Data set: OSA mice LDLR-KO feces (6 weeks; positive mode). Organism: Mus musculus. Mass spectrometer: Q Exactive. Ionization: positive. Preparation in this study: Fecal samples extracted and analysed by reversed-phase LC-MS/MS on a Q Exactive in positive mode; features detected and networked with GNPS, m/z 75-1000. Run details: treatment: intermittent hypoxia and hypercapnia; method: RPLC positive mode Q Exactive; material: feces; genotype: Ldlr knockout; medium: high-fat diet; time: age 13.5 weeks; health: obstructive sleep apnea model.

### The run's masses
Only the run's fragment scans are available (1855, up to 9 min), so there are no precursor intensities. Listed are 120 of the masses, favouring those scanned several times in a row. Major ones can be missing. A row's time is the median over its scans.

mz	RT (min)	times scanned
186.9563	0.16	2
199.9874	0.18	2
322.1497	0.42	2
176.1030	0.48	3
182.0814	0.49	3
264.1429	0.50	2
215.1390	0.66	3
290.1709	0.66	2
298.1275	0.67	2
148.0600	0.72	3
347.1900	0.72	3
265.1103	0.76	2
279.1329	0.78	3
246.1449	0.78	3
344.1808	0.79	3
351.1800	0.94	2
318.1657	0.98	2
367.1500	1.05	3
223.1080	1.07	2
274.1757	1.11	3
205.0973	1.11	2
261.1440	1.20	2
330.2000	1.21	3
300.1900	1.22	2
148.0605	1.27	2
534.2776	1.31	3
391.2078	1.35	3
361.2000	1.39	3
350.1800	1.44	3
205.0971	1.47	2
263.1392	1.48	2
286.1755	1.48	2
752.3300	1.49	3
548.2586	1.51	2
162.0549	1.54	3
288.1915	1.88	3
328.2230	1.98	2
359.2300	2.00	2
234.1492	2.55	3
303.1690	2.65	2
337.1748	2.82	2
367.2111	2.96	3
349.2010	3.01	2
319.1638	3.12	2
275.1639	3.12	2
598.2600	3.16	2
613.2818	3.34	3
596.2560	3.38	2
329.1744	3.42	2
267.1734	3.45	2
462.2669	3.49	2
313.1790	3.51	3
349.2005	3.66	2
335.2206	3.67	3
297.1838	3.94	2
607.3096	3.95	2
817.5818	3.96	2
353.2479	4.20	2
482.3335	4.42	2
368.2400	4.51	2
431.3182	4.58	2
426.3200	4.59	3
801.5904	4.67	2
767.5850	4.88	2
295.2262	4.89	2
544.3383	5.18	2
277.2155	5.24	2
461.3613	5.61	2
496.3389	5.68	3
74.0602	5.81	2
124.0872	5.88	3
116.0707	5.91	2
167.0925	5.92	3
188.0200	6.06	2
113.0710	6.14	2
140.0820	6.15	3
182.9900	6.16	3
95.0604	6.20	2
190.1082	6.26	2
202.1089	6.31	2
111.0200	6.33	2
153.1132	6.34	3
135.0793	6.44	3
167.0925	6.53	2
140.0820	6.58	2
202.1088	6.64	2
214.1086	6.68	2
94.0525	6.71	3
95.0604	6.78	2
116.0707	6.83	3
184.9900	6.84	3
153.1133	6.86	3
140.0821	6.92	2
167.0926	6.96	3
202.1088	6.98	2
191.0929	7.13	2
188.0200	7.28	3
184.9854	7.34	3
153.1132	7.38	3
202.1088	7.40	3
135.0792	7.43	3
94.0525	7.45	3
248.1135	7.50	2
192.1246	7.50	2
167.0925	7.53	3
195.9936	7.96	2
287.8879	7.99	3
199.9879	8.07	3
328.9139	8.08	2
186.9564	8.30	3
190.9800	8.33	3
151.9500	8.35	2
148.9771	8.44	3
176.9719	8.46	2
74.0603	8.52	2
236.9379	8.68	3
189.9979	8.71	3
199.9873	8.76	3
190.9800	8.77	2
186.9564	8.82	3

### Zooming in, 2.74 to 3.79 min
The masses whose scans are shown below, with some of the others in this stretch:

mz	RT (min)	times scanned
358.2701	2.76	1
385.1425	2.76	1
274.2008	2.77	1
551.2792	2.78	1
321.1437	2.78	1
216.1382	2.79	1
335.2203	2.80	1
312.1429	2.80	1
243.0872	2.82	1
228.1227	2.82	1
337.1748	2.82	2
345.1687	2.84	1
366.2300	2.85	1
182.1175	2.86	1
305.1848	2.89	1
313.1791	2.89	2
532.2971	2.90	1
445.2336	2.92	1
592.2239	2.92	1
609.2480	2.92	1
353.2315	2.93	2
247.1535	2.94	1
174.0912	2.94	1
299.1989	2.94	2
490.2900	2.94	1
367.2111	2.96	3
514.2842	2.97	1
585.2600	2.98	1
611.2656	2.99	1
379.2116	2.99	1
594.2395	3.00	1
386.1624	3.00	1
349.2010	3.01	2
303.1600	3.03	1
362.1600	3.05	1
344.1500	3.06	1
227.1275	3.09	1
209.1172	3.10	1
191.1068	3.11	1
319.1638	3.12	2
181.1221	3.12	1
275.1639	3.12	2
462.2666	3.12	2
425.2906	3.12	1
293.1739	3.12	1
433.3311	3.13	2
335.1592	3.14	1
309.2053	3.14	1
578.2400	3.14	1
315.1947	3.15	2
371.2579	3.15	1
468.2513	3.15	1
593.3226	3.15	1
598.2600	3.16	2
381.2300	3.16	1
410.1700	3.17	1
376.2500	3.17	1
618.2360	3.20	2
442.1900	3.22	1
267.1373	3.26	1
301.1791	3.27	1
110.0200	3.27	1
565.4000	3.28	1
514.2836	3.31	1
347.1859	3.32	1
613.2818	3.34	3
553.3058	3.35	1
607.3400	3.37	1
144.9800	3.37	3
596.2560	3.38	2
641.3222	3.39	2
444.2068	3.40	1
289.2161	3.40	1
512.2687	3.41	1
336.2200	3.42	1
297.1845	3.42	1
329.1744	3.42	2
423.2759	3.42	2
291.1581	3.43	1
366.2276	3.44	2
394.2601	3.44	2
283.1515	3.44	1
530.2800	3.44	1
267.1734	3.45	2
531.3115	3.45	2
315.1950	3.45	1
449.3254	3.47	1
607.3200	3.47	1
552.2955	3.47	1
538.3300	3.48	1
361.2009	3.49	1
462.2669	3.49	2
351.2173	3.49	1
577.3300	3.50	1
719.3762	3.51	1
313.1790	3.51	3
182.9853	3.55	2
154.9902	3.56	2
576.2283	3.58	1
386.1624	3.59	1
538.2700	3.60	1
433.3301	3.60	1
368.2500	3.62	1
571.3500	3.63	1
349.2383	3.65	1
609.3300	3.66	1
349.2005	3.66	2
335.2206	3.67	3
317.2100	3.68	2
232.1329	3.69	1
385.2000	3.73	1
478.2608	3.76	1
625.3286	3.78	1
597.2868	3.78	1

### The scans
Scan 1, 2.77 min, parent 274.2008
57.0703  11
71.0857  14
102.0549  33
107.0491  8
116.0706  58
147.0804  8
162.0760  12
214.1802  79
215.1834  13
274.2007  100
Likely formula C14H27NO4 ([M+H]+, ion C14H28NO4+). (p = 0.88). Likely class: Carboxylic acids and derivatives.
Peak assignments:
  57.0703 C4H9+
  71.0857 C5H11+
  102.0549 C4H8NO2+
  107.0491 C7H7O+
  116.0706 C5H10NO2+
  147.0804 C10H11O+
  162.0760 C6H12NO4+
  214.1802 C12H24NO2+
  274.2007 C14H28NO4+ precursor

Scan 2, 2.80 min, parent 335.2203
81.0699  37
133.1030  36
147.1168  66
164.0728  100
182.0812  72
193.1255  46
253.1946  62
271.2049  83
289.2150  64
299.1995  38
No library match. No formula scored well. Precursor loses 2 H2O to 299.1995, CH2O2 to 289.2150, CH2O2 + H2O to 271.2049. Fragments with one fitting formula: 147.1168 C11H15+, 81.0699 C6H9+.

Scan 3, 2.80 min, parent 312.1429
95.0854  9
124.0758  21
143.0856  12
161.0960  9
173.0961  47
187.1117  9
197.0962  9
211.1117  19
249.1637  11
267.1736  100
The ion is C15H22NO6+. A better scan would help confirm this. Some main peaks are unassigned, so the spectrum may be mixed.

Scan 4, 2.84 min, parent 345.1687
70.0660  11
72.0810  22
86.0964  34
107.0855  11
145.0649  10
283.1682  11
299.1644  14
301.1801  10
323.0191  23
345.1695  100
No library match. No formula scored well. Precursor loses CO2 to 301.1801, CH2O2 to 299.1644. Fragments with one fitting formula: 107.0855 C8H11+, 86.0964 C5H12N+, 72.0810 C4H10N+, 70.0660 C4H8N+.

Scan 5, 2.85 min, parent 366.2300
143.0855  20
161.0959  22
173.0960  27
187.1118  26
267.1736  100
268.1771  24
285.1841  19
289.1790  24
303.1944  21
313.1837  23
Best ion formula, uncertain: C20H32NO5+. Another ion of the same compound would help confirm this. (p = 0.65).
Peak assignments:
  143.0855 C11H11+
  161.0959 C11H13O+
  173.0960 C12H13O+
  187.1118 C13H15O+
  267.1736 C19H23O+
  285.1841 C19H25O2+
  289.1790 C18H25O3+
  303.1944 C19H27O3+

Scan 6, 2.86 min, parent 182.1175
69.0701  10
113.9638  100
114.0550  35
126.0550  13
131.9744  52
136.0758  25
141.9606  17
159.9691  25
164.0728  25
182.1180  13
Best ion formula, uncertain: C10H16NO2+. A better scan would help confirm this. Some main peaks are unassigned, so the spectrum may be mixed.

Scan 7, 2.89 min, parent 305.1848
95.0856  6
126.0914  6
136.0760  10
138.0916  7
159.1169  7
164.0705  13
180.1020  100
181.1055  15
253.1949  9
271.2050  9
Best ion formula, uncertain: C17H25N2O3+. A better scan would help confirm this. (p = 0.76).
Peak assignments:
  95.0856 C7H11+
  126.0914 C7H12NO+
  136.0760 C8H10NO+
  138.0916 C8H12NO+
  159.1169 C12H15+
  164.0705 C9H10NO2+
  180.1020 C10H14NO2+

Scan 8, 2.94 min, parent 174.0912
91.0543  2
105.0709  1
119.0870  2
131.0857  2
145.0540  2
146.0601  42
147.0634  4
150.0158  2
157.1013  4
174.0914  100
Likely formula C11H11NO ([M+H]+, ion C11H12NO+). (p = 0.86).
Peak assignments:
  91.0543 C7H7+
  131.0857 C10H11+
  146.0601 C9H8NO+
  174.0914 C11H12NO+ precursor

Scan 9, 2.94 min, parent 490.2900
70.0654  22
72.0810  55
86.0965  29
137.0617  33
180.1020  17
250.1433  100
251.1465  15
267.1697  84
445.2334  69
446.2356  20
Best ion formula, uncertain: C26H40N3O6+. (p = 0.55).
Peak assignments:
  70.0654 C4H8N+
  72.0810 C4H10N+
  86.0965 C5H12N+
  180.1020 C10H14NO2+
  250.1433 C14H20NO3+
  267.1697 C14H23N2O3+
  445.2334 C24H33N2O6+

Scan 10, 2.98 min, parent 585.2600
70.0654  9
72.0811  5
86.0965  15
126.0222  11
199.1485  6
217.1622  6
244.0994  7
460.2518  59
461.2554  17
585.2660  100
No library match. No formula scored well. Fragments with one fitting formula: 86.0965 C5H12N+, 72.0811 C4H10N+, 70.0654 C4H8N+.

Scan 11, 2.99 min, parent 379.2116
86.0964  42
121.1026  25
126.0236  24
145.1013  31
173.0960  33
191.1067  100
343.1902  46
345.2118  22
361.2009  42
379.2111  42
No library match. No formula scored well. Precursor loses H2O to 361.2009, 2 H2O to 343.1902. Fragments with one fitting formula: 145.1013 C11H13+, 86.0964 C5H12N+.

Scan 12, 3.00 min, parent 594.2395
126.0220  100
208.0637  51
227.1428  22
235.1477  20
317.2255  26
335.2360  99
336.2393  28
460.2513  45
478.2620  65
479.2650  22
Likely formula C26H43NO10S2 ([M+H]+, ion C26H44NO10S2+). (p = 0.75). Likely class: Steroids and steroid derivatives.
Peak assignments:
  126.0220 C2H8NO3S+
  208.0637 C7H14NO4S+
  227.1428 C16H19O+
  235.1477 C18H19+
  317.2255 C24H29+
  335.2360 C24H31O+
  460.2513 C22H38NO9+
  478.2620 C22H40NO10+

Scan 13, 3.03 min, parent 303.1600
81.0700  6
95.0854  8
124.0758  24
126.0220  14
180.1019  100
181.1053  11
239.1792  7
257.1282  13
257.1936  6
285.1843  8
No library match. No formula scored well. Fragments with one fitting formula: 95.0854 C7H11+, 81.0700 C6H9+.

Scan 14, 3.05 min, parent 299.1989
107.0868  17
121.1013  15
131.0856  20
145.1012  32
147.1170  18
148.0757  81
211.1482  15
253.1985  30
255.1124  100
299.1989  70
Best ion formula, uncertain: C20H27O2+. Some main peaks are unassigned, so the spectrum may be mixed.

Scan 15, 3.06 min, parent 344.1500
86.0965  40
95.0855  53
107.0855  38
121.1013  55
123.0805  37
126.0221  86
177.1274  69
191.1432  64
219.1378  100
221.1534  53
Likely formula C16H25NO5S ([M+H]+, ion C16H26NO5S+). (p = 0.82).
Peak assignments:
  86.0965 C5H12N+
  95.0855 C7H11+
  107.0855 C8H11+
  121.1013 C9H13+
  123.0805 C8H11O+
  126.0221 C2H8NO3S+
  177.1274 C12H17O+
  191.1432 C13H19O+
  219.1378 C14H19O2+
  221.1534 C14H21O2+

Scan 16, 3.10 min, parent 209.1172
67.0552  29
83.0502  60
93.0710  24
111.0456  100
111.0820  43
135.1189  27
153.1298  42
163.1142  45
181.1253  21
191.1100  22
The ion is C12H17O3+. Another ion of the same compound would help confirm this.

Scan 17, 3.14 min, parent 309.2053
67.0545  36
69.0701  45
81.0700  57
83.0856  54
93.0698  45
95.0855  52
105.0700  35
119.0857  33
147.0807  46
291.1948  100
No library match. No formula scored well. Precursor loses H2O to 291.1948. Fragments with one fitting formula: 119.0857 C9H11+, 105.0700 C8H9+, 95.0855 C7H11+, 93.0698 C7H9+, 83.0856 C6H11+, 81.0700 C6H9+, 69.0701 C5H9+, 67.0545 C5H7+.

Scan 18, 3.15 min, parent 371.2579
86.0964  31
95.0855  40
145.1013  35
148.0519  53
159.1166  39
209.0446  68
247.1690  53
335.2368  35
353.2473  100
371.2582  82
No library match. No formula scored well. Precursor loses H2O to 353.2473, 2 H2O to 335.2368. Fragments with one fitting formula: 159.1166 C12H15+, 145.1013 C11H13+, 95.0855 C7H11+, 86.0964 C5H12N+.

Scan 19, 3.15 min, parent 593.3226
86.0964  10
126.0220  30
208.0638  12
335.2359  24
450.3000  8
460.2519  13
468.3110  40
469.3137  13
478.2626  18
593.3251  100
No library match. No formula scored well. Fragments with one fitting formula: 86.0964 C5H12N+.

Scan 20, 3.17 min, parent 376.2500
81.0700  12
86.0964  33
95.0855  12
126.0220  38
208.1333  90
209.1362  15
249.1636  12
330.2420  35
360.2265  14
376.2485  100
Best ion formula, uncertain: C22H34NO4+. A better scan would help confirm this. (p = 0.71).
Peak assignments:
  81.0700 C6H9+
  86.0964 C5H12N+
  95.0855 C7H11+
  208.1333 C12H18NO2+
  249.1636 C19H21+
  330.2420 C21H32NO2+
  376.2485 C22H34NO4+ precursor

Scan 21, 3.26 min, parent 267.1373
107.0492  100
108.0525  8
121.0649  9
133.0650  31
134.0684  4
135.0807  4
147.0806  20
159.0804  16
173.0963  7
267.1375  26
Likely formula C18H18O2 ([M+H]+, ion C18H19O2+). (p = 0.78).
Structure candidates for C18H18O2 [M+H]+, most likely first:
  4b,5,6,10b,11,12-hexahydrochrysene-2,8-diol, Oc1ccc2c(c1)CCC1c3ccc(O)cc3CCC21, p=8%
  Oc1ccc2c(c1)CCC1(C2)Cc2ccc(O)cc2C1, p=5%
  Oc1ccc2c(c1)CC1(CC2)Cc2ccc(O)cc2C1, p=4%
  not listed, p=83%
Peak assignments:
  107.0492 C7H7O+
  121.0649 C8H9O+
  133.0650 C9H9O+
  147.0806 C10H11O+
  159.0804 C11H11O+
  173.0963 C12H13O+
  267.1375 C18H19O2+ precursor

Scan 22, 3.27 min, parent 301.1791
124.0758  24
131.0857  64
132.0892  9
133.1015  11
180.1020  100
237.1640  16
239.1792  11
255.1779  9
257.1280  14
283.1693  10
The ion is C19H25O3+.

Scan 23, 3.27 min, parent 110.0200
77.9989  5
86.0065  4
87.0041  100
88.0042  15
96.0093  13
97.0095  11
Likely inorganic or metal-containing ion. A better scan would help confirm this. (p = 0.89)

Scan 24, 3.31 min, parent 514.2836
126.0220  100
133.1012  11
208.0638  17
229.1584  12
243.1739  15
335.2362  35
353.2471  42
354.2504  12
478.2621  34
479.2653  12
[M+H]+ of C26H43NO7S; best candidate, uncertain: 7-oxo-taurodeoxycholate, CC(CCC(=O)NCCS(=O)(=O)O)C1CCC2C3C(=O)CC4CC(O)CCC4(C)C3CC(O)C12C. (p = 0.51).
Structure candidates for C26H43NO7S [M+H]+, most likely first:
  7-oxo-taurodeoxycholate, CC(CCC(=O)NCCS(=O)(=O)O)C1CCC2C3C(=O)CC4CC(O)CCC4(C)C3CC(O)C12C, p=51%
  not listed, p=49%
Peak assignments:
  126.0220 C2H8NO3S+
  133.1012 C10H13+
  208.0638 C7H14NO4S+
  229.1584 C16H21O+
  243.1739 C17H23O+
  335.2362 C24H31O+
  353.2471 C24H33O2+
  478.2621 C26H40NO5S+

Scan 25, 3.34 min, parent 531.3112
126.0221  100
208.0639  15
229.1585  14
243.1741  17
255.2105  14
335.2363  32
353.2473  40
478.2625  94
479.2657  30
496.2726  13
Best ion formula, uncertain: C26H47N2O7S+. (p = 0.67).
Structure candidates for C26H43NO7S [M+NH4]+, most likely first:
  CC(CCC(=O)NCCS(=O)(=O)O)C1CCC2C3C(=O)C(O)C4CC(O)CCC4(C)C3CCC12C (in silico), p=14%
  not listed, p=86%
Peak assignments:
  126.0221 C2H8NO3S+
  208.0639 C7H14NO4S+
  229.1585 C16H21O+
  243.1741 C17H23O+
  255.2105 C19H27+
  478.2625 C26H40NO5S+
  496.2726 C26H42NO6S+

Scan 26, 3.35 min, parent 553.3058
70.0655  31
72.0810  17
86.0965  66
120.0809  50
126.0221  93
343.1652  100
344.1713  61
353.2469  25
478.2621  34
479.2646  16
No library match. No formula scored well. Fragments with one fitting formula: 120.0809 C8H10N+, 86.0965 C5H12N+, 72.0810 C4H10N+, 70.0655 C4H8N+.

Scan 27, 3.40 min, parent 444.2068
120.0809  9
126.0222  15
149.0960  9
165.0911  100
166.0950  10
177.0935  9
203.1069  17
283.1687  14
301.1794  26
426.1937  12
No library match. No formula scored well. Fragments with one fitting formula: 120.0809 C8H10N+.

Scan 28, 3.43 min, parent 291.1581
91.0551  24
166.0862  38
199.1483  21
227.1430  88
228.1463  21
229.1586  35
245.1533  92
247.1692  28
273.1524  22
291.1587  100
Likely formula C17H22O4 ([M+H]+, ion C17H23O4+). (p = 0.71).
Peak assignments:
  91.0551 C7H7+
  199.1483 C15H19+
  227.1430 C16H19O+
  229.1586 C16H21O+
  245.1533 C16H21O2+
  247.1692 C16H23O2+
  291.1587 C17H23O4+ precursor

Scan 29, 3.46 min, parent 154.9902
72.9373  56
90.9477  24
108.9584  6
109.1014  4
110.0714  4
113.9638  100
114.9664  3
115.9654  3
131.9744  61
Likely inorganic or metal-containing ion. (p = 0.80)

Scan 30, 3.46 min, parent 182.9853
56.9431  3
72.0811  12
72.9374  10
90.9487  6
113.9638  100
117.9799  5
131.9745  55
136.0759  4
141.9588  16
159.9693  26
Likely inorganic or metal-containing ion. (p = 0.80)

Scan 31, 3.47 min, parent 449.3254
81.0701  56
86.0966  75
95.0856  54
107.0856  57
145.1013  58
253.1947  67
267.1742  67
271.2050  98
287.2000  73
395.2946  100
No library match. No formula scored well. Precursor loses 3 H2O to 395.2946. Fragments with one fitting formula: 145.1013 C11H13+, 107.0856 C8H11+, 95.0856 C7H11+, 86.0966 C5H12N+, 81.0701 C6H9+.

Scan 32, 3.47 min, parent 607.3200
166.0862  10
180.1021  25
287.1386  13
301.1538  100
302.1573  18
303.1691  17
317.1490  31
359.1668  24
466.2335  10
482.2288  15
Best ion formula, uncertain: C34H48NaO8+. Another ion of the same compound would help confirm this.

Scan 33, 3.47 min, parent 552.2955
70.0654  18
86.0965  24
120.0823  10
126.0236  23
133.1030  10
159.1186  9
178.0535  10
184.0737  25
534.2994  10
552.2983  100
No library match. No formula scored well. Fragments with one fitting formula: 86.0965 C5H12N+, 70.0654 C4H8N+.

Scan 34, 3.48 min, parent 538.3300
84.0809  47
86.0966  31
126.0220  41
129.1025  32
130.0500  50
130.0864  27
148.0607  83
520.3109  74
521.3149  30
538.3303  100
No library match. No formula scored well. Fragments with one fitting formula: 130.0500 C5H8NO3+, 86.0966 C5H12N+, 84.0809 C5H10N+.

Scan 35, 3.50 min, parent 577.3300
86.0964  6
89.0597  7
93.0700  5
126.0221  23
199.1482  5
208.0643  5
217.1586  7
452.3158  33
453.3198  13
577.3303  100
Best ion formula, uncertain: C31H49N2O6S+. (p = 0.76). Likely class: Steroids and steroid derivatives.
Peak assignments:
  86.0964 C5H12N+
  93.0700 C7H9+
  126.0221 C2H8NO3S+
  199.1482 C15H19+
  208.0643 C7H14NO4S+
  217.1586 C15H21O+
  452.3158 C29H42NO3+
  577.3303 C31H49N2O6S+ precursor

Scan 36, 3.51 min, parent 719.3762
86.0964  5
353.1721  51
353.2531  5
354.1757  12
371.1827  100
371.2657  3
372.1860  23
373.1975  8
Best ion formula, uncertain: C40H56NaO10+. (p = 0.88). Likely class: Prenol lipids.
Peak assignments:
  353.1721 C20H26NaO4+
  353.2531 C17H37O7+

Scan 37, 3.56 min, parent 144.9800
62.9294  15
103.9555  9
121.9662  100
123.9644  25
Likely inorganic or metal-containing ion. (p = 0.80)

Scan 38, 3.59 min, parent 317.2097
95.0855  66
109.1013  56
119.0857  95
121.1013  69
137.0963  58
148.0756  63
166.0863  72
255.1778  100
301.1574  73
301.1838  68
Best ion formula, uncertain: C20H29O3+. (p = 0.79).
Peak assignments:
  95.0855 C7H11+
  109.1013 C8H13+
  119.0857 C9H11+
  121.1013 C9H13+
  137.0963 C9H13O+

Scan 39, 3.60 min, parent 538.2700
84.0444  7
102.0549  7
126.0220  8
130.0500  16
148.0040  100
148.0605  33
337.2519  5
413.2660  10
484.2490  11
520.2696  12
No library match. No formula scored well. Fragments with one fitting formula: 130.0500 C5H8NO3+, 102.0549 C4H8NO2+, 84.0444 C4H6NO+.

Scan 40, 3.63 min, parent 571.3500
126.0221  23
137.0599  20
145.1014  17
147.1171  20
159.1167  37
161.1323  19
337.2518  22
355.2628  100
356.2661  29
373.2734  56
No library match. No formula scored well. Fragments with one fitting formula: 161.1323 C12H17+, 159.1167 C12H15+, 147.1171 C11H15+, 145.1014 C11H13+.

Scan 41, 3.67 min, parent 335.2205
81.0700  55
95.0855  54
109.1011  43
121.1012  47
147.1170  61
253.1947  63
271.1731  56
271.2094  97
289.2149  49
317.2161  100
[M+H]+ of C20H30O4; best candidate, uncertain: C=CC1(C)CC(O)C2(CCC3C(C)(C(=O)O)CCCC3(C)C2=O)C1. (p = 0.55).
Structure candidates for C20H30O4 [M+H]+, most likely first:
  C=CC1(C)CC(O)C2(CCC3C(C)(C(=O)O)CCCC3(C)C2=O)C1, p=55%
  CC(C)C1(O)C=C2C(=O)CC3C(C)(C(=O)O)CCCC3(C)C2CC1, p=4%
  CC12CCC3(O)C(CCC4C(C)(C(=O)O)CCCC43C)(CC1=O)C2, p=3%
  not listed, p=38%
Peak assignments:
  81.0700 C6H9+
  95.0855 C7H11+
  109.1011 C8H13+
  121.1012 C9H13+
  147.1170 C11H15+
  253.1947 C19H25+
  289.2149 C19H29O2+

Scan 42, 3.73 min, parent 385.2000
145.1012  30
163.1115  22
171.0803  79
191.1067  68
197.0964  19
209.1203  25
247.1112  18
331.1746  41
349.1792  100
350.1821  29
Best ion formula, uncertain: C23H29O5+. (p = 0.90).
Peak assignments:
  145.1012 C11H13+
  163.1115 C11H15O+
  171.0803 C12H11O+
  191.1067 C12H15O2+
  197.0964 C14H13O+
  349.1792 C23H25O3+

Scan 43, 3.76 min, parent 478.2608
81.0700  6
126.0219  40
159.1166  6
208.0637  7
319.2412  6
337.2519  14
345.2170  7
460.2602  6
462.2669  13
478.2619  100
[M+H-2H2O]+ of C26H43NO7S; probably CC(CCC(=O)NCCS(=O)(=O)O)C1CCC2C3C(O)CC4CC(=O)CCC4(C)C3CC(O)C12C or a near isomer. A better scan would help confirm this. (p = 0.75).
Peak assignments:
  81.0700 C6H9+
  126.0219 C2H8NO3S+
  159.1166 C12H15+
  208.0637 C7H14NO4S+
  319.2412 C24H31+
  337.2519 C24H33O+
  478.2619 C26H40NO5S+ precursor

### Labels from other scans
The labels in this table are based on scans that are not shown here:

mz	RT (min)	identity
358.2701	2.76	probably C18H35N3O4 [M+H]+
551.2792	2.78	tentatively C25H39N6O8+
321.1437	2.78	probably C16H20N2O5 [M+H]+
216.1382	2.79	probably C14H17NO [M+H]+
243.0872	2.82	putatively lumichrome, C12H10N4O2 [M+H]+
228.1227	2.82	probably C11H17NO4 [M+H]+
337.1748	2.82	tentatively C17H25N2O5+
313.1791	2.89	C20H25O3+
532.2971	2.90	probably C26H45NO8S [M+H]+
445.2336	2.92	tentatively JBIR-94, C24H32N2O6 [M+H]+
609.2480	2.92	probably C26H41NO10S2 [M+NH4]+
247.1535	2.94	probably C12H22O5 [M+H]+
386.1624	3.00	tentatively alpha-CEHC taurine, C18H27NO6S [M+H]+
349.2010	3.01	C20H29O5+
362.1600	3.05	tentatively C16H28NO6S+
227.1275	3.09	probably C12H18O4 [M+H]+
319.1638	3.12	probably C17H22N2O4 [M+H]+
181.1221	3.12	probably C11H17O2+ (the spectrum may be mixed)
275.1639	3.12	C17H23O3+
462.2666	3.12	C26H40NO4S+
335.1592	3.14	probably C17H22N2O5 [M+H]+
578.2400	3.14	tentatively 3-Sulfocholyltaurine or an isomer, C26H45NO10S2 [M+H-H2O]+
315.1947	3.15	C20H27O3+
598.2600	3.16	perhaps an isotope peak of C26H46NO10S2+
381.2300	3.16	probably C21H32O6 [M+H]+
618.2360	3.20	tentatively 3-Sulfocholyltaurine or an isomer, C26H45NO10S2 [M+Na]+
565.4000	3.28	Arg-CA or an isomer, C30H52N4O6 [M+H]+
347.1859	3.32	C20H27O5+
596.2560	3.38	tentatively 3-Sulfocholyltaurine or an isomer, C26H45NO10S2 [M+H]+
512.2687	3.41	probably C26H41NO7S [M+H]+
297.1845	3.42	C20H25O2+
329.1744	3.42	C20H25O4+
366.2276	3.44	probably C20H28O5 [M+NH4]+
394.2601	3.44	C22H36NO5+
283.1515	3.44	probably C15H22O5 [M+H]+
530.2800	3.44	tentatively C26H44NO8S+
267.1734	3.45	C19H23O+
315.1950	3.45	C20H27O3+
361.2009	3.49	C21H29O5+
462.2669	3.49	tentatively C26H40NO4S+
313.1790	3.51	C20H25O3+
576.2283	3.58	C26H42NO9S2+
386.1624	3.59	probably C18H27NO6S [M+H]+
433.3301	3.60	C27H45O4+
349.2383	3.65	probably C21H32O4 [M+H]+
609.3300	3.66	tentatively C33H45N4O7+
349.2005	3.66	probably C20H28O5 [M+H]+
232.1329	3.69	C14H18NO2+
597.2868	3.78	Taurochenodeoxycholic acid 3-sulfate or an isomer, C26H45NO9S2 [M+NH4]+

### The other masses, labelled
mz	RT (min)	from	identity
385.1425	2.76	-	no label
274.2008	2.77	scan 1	probably C14H27NO4 [M+H]+
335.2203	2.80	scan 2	no label
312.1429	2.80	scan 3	probably C15H22NO6+ (the spectrum may be mixed)
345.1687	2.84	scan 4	no label
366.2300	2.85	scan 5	tentatively C20H32NO5+
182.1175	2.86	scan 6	tentatively C10H16NO2+ (the spectrum may be mixed)
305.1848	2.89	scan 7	tentatively C17H25N2O3+
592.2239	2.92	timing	probably [M+H]+ of the molecule that gives 609.2480 (C26H41NO10S2)
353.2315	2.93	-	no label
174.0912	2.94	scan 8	probably C11H11NO [M+H]+
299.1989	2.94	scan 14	tentatively C20H27O2+ (the spectrum may be mixed)
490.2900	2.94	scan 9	tentatively C26H40N3O6+
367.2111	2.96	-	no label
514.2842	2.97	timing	probably [M+H-H2O]+ of the molecule that gives 532.2971 (C26H45NO8S)
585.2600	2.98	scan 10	no label
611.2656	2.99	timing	probably [M+NH4]+ of the molecule that gives 594.2395 (C26H43NO10S2)
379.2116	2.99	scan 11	no label
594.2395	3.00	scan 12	probably C26H43NO10S2 [M+H]+
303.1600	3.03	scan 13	no label
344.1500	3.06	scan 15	probably C16H25NO5S [M+H]+
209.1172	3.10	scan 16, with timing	probably [M+H-H2O]+ of the molecule that gives 227.1275 (C12H18O4)
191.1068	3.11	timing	probably [M+H-2H2O]+ of the molecule that gives 227.1275 (C12H18O4)
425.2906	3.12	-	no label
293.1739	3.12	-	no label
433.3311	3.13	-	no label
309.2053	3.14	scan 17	no label
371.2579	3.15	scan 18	no label
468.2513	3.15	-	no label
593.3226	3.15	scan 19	no label
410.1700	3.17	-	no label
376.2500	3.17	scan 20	tentatively C22H34NO4+
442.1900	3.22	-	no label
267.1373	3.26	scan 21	probably C18H18O2 [M+H]+
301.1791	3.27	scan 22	probably C19H25O3+
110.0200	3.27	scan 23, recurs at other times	probably an inorganic or metal-containing ion (perhaps background, or a peak's tail)
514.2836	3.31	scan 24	tentatively 7-oxo-taurodeoxycholate, C26H43NO7S [M+H]+
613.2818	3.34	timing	probably [M+NH4]+ of the molecule that gives 596.2560 (tentatively 3-Sulfocholyltaurine or an isomer)
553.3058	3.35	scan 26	no label
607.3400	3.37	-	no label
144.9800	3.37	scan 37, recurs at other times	probably an inorganic or metal-containing ion (perhaps background, or a peak's tail)
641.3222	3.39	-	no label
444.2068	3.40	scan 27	no label
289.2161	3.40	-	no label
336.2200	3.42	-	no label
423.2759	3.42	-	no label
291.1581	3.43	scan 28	probably C17H22O4 [M+H]+
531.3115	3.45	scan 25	tentatively C26H47N2O7S+
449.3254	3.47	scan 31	no label
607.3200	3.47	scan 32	tentatively C34H48NaO8+
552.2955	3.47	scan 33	no label
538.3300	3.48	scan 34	no label
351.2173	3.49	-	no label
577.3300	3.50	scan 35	tentatively C31H49N2O6S+
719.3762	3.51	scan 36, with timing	probably [2M+Na]+ of the molecule that gives 366.2276 (C20H28O5)
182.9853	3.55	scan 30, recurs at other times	probably an inorganic or metal-containing ion (perhaps background, or a peak's tail)
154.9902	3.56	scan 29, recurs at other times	probably an inorganic or metal-containing ion (perhaps background, or a peak's tail)
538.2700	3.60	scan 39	no label
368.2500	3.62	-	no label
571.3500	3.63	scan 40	no label
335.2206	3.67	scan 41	tentatively C=CC1(C)CC(O)C2(CCC3C(C)(C(=O)O)CCCC3(C)C2=O)C1, C20H30O4 [M+H]+
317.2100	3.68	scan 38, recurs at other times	tentatively C20H29O3+ (perhaps background, or a peak's tail)
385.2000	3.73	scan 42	tentatively C23H29O5+
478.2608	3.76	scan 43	likely CC(CCC(=O)NCCS(=O)(=O)O)C1CCC2C3C(O)CC4CC(=O)CCC4(C)C3CC(O)C12C or an isomer, C26H43NO7S [M+H-2H2O]+
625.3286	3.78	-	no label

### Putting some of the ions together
- At 2.90 min, 2 masses probably come from one molecule, C26H45NO8S: 532.2971 [M+H]+ and 514.2842 [M+H-H2O]+.
- At 2.92 min, 2 masses probably come from one molecule, C26H41NO10S2: 609.2480 [M+NH4]+ and 592.2239 [M+H]+.
- At 3.00 min, 2 masses probably come from one molecule, C26H43NO10S2: 594.2395 [M+H]+ and 611.2656 [M+NH4]+.
- At 3.09 min, 3 masses probably come from one molecule, C12H18O4: 227.1275 [M+H]+, 209.1172 [M+H-H2O]+ and 191.1068 [M+H-2H2O]+.
- At 3.38 min, 2 masses probably come from one molecule, tentatively 3-Sulfocholyltaurine or an isomer (C26H45NO10S2): 596.2560 [M+H]+ and 613.2818 [M+NH4]+.
- At 3.44 min, 2 masses probably come from one molecule, C20H28O5: 366.2276 [M+NH4]+ and 719.3762 [2M+Na]+.